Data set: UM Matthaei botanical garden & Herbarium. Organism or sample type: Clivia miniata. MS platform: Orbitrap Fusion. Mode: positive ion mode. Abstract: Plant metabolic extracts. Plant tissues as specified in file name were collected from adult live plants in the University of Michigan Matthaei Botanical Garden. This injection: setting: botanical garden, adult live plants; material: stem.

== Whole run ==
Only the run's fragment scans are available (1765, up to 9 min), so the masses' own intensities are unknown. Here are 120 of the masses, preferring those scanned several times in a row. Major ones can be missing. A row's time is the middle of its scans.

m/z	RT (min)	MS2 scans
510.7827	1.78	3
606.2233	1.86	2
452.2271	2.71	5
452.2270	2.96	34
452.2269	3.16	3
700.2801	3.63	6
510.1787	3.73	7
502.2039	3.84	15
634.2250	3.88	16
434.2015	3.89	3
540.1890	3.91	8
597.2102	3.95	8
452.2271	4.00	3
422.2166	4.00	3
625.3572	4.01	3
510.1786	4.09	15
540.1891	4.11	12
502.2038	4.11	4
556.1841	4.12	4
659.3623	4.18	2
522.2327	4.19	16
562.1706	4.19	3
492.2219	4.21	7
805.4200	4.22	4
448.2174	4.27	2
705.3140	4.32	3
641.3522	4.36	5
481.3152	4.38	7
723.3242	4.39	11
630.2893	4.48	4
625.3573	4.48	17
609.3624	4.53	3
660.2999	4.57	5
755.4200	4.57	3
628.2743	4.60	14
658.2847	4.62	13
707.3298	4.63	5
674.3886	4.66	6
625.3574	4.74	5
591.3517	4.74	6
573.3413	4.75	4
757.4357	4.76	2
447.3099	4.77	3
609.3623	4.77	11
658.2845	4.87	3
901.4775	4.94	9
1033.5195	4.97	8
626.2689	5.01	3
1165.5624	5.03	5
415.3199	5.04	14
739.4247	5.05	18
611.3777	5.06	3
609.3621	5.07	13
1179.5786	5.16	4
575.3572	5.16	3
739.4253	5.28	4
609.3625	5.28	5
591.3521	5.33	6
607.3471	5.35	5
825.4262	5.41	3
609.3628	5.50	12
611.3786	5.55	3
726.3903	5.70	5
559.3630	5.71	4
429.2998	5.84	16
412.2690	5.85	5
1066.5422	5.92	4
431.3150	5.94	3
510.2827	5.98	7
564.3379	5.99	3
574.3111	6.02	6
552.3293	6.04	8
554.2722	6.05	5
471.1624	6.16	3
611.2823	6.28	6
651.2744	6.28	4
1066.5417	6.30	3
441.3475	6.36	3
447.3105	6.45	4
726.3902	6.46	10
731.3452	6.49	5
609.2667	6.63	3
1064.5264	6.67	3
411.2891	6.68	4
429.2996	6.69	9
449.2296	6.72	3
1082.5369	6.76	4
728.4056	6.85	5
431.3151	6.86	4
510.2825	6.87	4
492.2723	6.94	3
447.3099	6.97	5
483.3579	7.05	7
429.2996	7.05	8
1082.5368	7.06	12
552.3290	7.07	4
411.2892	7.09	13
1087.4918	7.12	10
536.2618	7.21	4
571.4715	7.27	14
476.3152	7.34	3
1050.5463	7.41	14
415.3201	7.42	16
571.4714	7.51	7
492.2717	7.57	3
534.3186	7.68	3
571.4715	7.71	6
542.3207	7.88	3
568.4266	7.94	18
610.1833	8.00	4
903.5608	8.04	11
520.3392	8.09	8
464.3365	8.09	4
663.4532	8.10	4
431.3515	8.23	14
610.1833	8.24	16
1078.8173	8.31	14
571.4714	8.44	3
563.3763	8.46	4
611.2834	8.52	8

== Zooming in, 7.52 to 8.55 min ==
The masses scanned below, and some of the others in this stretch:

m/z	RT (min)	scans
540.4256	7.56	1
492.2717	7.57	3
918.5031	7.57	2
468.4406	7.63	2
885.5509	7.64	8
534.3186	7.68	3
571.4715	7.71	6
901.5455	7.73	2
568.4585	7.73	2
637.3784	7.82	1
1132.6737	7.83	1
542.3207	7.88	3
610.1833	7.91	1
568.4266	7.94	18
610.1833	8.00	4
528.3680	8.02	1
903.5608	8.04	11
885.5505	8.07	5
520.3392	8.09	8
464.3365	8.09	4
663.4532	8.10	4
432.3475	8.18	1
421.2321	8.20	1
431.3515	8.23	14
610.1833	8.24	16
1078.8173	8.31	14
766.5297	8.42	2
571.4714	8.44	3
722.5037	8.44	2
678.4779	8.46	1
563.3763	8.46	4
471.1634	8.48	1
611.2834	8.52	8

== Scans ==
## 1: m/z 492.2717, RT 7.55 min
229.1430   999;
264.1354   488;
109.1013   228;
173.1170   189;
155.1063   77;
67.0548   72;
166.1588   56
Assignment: Best ion formula, uncertain: C23H43NO8P+. Another ion of the same compound would help confirm this. Confidence 0.67.

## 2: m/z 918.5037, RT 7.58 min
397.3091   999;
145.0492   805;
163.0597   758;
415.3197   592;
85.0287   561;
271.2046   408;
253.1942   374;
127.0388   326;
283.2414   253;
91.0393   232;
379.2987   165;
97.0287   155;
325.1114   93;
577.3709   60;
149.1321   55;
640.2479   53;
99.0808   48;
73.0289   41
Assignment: Tentatively CC1CCC2(OC1)OC1CC3C4CC=C5CC(OC6OC(CO)C(OC7OC(CO)C(O)C(O)C7OC7OC(CO)C(O)C(O)C7O)C(O)C6O)CCC5(C)C4CCC3(C)C1C2C or a related isomer (C45H72O18, [M+NH4]+). Confidence 0.52.

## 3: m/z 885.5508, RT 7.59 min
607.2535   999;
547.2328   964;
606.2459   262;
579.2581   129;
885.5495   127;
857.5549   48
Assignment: Fragments: 857.5549 C54H73N4O5+, 607.2535 C35H35N4O6+, 579.2581 C34H35N4O5+, 547.2328 C33H31N4O4+. Tentatively Pheophytin-b, C=Cc1c(C)c2cc3nc(c4c5[nH]c(cc6nc(cc1[nH]2)C(C=O)=C6CC)c(C)c5C(=O)C4C(=O)OC)C(CCC(=O)OCC=C(C)CCCC(C)CCCC(C)CCCC(C)C)C3C or a related isomer (C55H72N4O6, [M+H]+). Confidence 0.67. Class: Tetrapyrroles and derivatives.

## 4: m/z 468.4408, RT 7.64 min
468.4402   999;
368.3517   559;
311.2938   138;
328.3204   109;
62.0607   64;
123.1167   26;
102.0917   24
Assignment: Peaks explained: 368.3517 C23H46NO2+, 328.3204 C20H42NO2+, 311.2938 C20H39O2+. Likely CCCCCCCCCCCCCCCCCC(=O)OCCN1C(C)(C)CC(O)CC1(C)C or a close isomer (C29H57NO3, [M+H]+). Confidence 0.70. Class: Fatty Acyls.

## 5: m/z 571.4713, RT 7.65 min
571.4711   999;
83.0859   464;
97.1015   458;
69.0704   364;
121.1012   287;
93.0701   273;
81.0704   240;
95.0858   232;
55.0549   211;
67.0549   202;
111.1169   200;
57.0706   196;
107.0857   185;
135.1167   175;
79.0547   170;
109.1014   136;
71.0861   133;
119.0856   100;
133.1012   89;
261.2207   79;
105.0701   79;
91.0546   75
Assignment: Assigned ions: 121.1012 C9H13+, 97.1015 C7H13+, 93.0701 C7H9+, 83.0859 C6H11+, 81.0704 C6H9+, 69.0704 C5H9+. Best ion formula, uncertain: C37H63O4+.

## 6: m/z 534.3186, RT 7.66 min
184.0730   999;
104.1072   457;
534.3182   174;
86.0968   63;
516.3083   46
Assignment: Peaks explained: 184.0730 C5H15NO4P+, 104.1072 C5H14NO+. Probably PC 18:2, C26H48NO8P, as [M+H]+. Confidence 0.88.

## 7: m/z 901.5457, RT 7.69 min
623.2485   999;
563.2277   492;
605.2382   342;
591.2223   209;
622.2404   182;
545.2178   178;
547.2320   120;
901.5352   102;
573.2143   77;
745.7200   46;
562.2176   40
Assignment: Assigned product ions: 623.2485 C35H35N4O7+, 605.2382 C35H33N4O6+, 563.2277 C33H31N4O5+. Best ion formula, uncertain: C55H73N4O7+. Confidence 0.64.
Ranked candidates for C55H72N4O7 [M+H]+:
C=CC1=C(C)C2=NC1=CC1=NC(=C(CC)C1=CO)C=c1[nH]c3c(c1C)C(=O)C(O)(C(=O)OC)C=3C1=NC(=C2)C(C)C1CCC(=O)OCC=C(C)CCCC(C)CCCC(C)CCCC(C)C: 0.50
none of these: 0.50

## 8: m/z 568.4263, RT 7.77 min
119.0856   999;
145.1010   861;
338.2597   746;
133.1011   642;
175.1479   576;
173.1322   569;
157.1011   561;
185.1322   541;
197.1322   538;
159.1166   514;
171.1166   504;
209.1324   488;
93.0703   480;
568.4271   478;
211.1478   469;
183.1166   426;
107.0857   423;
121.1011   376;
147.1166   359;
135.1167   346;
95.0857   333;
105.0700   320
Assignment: Small ions: 173.1322 C13H17+, 157.1011 C12H13+, 145.1010 C11H13+, 133.1011 C10H13+, 119.0856 C9H11+. Tentative formulas, best first: C38H54N3O+ 0.16. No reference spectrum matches.

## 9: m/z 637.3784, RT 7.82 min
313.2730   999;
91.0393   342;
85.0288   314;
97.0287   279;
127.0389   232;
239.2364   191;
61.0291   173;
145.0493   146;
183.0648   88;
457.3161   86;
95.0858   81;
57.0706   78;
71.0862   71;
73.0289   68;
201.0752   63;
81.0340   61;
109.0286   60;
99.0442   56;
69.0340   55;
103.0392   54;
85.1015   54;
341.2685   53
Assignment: Neutral losses: C12H20O10 to 313.2730. Assigned ions: 313.2730 C19H37O3+, 97.0287 C5H5O2+, 91.0393 C3H7O3+, 85.0288 C4H5O2+. Best ion formula, uncertain: C31H57O13+.

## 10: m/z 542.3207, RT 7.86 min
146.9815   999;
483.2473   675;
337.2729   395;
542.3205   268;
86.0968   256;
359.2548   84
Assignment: Fragments: 483.2473 C23H41NaO7P+, 146.9815 C2H5NaO4P+. Ion C26H50NNaO7P+, likely [M+Na]+ of C26H50NO7P; structure open. Confidence 0.97. Class: Glycerophospholipids.

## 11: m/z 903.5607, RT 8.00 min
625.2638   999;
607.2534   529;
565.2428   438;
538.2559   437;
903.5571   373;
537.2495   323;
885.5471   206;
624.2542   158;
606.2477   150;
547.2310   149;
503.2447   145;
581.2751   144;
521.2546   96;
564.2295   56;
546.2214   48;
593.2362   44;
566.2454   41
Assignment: Peaks explained: 625.2638 C35H37N4O7+, 607.2534 C35H35N4O6+, 565.2428 C33H33N4O5+. Tentatively C=Cc1c(C)c2cc3nc(c4c5nc(cc6[nH]c(cc1[nH]2)c(C)c6CC)C(C)=C5C(=O)OC4(O)C(=O)OC)C(CCC(=O)OCC=C(C)CCCC(C)CCCC(C)CCCC(C)C)C3C or a related isomer (C55H74N4O7, [M+H]+). Confidence 0.62. Class: Tetrapyrroles and derivatives.

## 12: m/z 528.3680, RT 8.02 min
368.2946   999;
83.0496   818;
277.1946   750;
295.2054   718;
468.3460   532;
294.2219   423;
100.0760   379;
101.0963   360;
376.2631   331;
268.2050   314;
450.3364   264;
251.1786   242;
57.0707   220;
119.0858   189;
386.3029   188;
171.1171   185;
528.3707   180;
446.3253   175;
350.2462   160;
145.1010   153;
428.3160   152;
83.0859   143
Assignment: Neutral losses: C2H4O2 to 468.3460. Peaks explained: 368.2946 C25H38NO+, 277.1946 C21H25+, 83.0496 C5H7O+. Best ion formula, uncertain: C32H50NO5+. Confidence 0.84.

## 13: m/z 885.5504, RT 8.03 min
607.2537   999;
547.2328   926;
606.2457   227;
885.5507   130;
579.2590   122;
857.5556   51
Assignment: Assigned ions: 607.2537 C35H35N4O6+, 547.2328 C33H31N4O4+. Tentatively Pheophytin-b, C=Cc1c(C)c2cc3nc(c4c5[nH]c(cc6nc(cc1[nH]2)C(C=O)=C6CC)c(C)c5C(=O)C4C(=O)OC)C(CCC(=O)OCC=C(C)CCCC(C)CCCC(C)CCCC(C)C)C3C or a related isomer (C55H72N4O6, [M+H]+). Confidence 0.67. Class: Tetrapyrroles and derivatives.

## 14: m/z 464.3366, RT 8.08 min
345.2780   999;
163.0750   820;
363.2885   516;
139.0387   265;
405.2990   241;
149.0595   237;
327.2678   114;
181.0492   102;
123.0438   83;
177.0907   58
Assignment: Fragments: 363.2885 C23H39O3+, 345.2780 C23H37O2+, 163.0750 C10H11O2+, 139.0387 C7H7O3+. Ion C27H46NO5+, likely [M+NH4]+ of C27H42O5; structure open. Confidence 0.99.

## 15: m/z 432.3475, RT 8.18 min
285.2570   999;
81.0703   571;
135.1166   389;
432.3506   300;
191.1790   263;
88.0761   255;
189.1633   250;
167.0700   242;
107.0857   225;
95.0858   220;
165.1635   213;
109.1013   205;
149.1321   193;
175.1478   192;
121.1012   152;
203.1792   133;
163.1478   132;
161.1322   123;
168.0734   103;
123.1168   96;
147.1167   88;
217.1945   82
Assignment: Fragment formulas: 285.2570 C21H33+, 135.1166 C10H15+, 81.0703 C6H9+. Ion C27H46NO3+, likely [M+H]+ of C27H45NO3; structure open. Confidence 0.84. Class: Steroids and steroid derivatives.

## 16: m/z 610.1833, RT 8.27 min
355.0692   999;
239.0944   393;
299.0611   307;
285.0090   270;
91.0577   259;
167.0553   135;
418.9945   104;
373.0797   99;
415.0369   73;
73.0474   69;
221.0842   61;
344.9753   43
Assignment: Likely siloxane background ion. Confidence 0.95.

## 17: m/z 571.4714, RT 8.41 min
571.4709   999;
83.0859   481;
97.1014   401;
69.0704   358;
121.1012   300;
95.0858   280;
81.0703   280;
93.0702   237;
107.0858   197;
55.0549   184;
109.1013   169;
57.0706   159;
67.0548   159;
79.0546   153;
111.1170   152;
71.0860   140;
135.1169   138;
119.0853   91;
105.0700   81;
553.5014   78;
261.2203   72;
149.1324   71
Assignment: Best ion formula, uncertain: C37H63O4+.

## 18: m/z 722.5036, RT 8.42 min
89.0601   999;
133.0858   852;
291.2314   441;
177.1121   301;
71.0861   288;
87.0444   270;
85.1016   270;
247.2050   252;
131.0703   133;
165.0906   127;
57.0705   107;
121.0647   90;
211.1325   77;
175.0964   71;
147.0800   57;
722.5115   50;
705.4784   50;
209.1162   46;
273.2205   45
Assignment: Assigned product ions: 291.2314 C19H31O2+, 133.0858 C6H13O3+, 89.0601 C4H9O2+. Tentatively CCCCCCCCCc1ccc(OCCOCCOCCOCCOCCOCCOCCOCCOCCOCCOCCO)cc1 or a related isomer (C37H68O12, [M+NH4]+). Confidence 0.52. Class: Phenol ethers.
Ranked candidates for C37H68O12 [M+NH4]+:
CCCCCCCCCc1ccc(OCCOCCOCCOCCOCCOCCOCCOCCOCCOCCOCCO)cc1: 0.37
CCCCCCC(C)(C)c1ccc(OCCOCCOCCOCCOCCOCCOCCOCCOCCOCCOCCO)cc1: 0.11
CCC(C)CCC(CC)c1ccc(OCCOCCOCCOCCOCCOCCOCCOCCOCCOCCOCCO)cc1: 0.06
none of these: 0.46

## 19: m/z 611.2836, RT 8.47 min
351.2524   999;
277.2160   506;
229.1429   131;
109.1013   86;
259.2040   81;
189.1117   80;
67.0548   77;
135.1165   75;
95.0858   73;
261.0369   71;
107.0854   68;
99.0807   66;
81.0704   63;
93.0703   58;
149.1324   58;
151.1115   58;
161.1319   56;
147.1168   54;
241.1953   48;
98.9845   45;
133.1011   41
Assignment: Assigned product ions: 351.2524 C21H35O4+, 277.2160 C18H29O2+. Tentatively the lipid LPI 18:3;O (C27H47O13P, [M+H]+). Confidence 0.73.

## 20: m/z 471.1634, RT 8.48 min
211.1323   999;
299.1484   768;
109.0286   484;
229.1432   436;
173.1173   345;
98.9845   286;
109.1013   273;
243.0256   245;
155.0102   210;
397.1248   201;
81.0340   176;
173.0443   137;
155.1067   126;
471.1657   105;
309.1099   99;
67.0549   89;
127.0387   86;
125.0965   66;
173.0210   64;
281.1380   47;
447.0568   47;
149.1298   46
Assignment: Small ions: 125.0965 C8H13O+, 109.1013 C8H13+, 109.0286 C6H5O2+, 81.0340 C5H5O+, 67.0549 C5H7+. Tentative formulas, best first: C18H32O12P+ 0.16. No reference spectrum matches.

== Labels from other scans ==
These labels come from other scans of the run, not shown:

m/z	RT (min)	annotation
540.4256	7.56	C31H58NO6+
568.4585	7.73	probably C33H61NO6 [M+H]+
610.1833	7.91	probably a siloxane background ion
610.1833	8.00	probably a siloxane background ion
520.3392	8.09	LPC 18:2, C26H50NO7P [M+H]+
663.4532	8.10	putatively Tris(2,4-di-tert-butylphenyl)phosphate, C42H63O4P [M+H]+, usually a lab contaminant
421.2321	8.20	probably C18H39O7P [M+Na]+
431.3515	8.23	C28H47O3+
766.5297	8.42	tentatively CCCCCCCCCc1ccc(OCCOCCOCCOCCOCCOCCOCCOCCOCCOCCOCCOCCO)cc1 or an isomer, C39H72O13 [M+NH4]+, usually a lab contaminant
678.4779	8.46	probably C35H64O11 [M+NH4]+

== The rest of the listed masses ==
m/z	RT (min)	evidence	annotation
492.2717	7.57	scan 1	tentatively C23H43NO8P+
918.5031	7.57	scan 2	tentatively CC1CCC2(OC1)OC1CC3C4CC=C5CC(OC6OC(CO)C(OC7OC(CO)C(O)C(O)C7OC7OC(CO)C(O)C(O)C7O)C(O)C6O)CCC5(C)C4CCC3(C)C1C2C or an isomer, C45H72O18 [M+NH4]+
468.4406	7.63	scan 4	likely CCCCCCCCCCCCCCCCCC(=O)OCCN1C(C)(C)CC(O)CC1(C)C or an isomer, C29H57NO3 [M+H]+, usually a lab contaminant
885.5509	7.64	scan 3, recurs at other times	tentatively Pheophytin-b or an isomer, C55H72N4O6 [M+H]+ (perhaps background, or a peak's tail)
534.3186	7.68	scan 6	likely PC 18:2, C26H48NO8P [M+H]+
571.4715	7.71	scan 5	tentatively C37H63O4+
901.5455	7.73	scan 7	tentatively C55H73N4O7+
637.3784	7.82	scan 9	tentatively C31H57O13+
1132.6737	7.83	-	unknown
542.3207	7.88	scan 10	probably C26H50NO7P [M+Na]+
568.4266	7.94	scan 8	unknown
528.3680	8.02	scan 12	tentatively C32H50NO5+
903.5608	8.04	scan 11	tentatively C=Cc1c(C)c2cc3nc(c4c5nc(cc6[nH]c(cc1[nH]2)c(C)c6CC)C(C)=C5C(=O)OC4(O)C(=O)OC)C(CCC(=O)OCC=C(C)CCCC(C)CCCC(C)CCCC(C)C)C3C or an isomer, C55H74N4O7 [M+H]+
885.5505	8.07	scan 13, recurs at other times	tentatively Pheophytin-b or an isomer, C55H72N4O6 [M+H]+ (perhaps background, or a peak's tail)
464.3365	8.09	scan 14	probably C27H42O5 [M+NH4]+
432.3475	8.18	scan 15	probably C27H45NO3 [M+H]+
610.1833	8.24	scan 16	probably a siloxane background ion
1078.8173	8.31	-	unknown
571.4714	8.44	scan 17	tentatively C37H63O4+
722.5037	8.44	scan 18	tentatively CCCCCCCCCc1ccc(OCCOCCOCCOCCOCCOCCOCCOCCOCCOCCOCCO)cc1 or an isomer, C37H68O12 [M+NH4]+, usually a lab contaminant
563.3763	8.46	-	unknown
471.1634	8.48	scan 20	unknown
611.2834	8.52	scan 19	tentatively LPI 18:3;O, C27H47O13P [M+H]+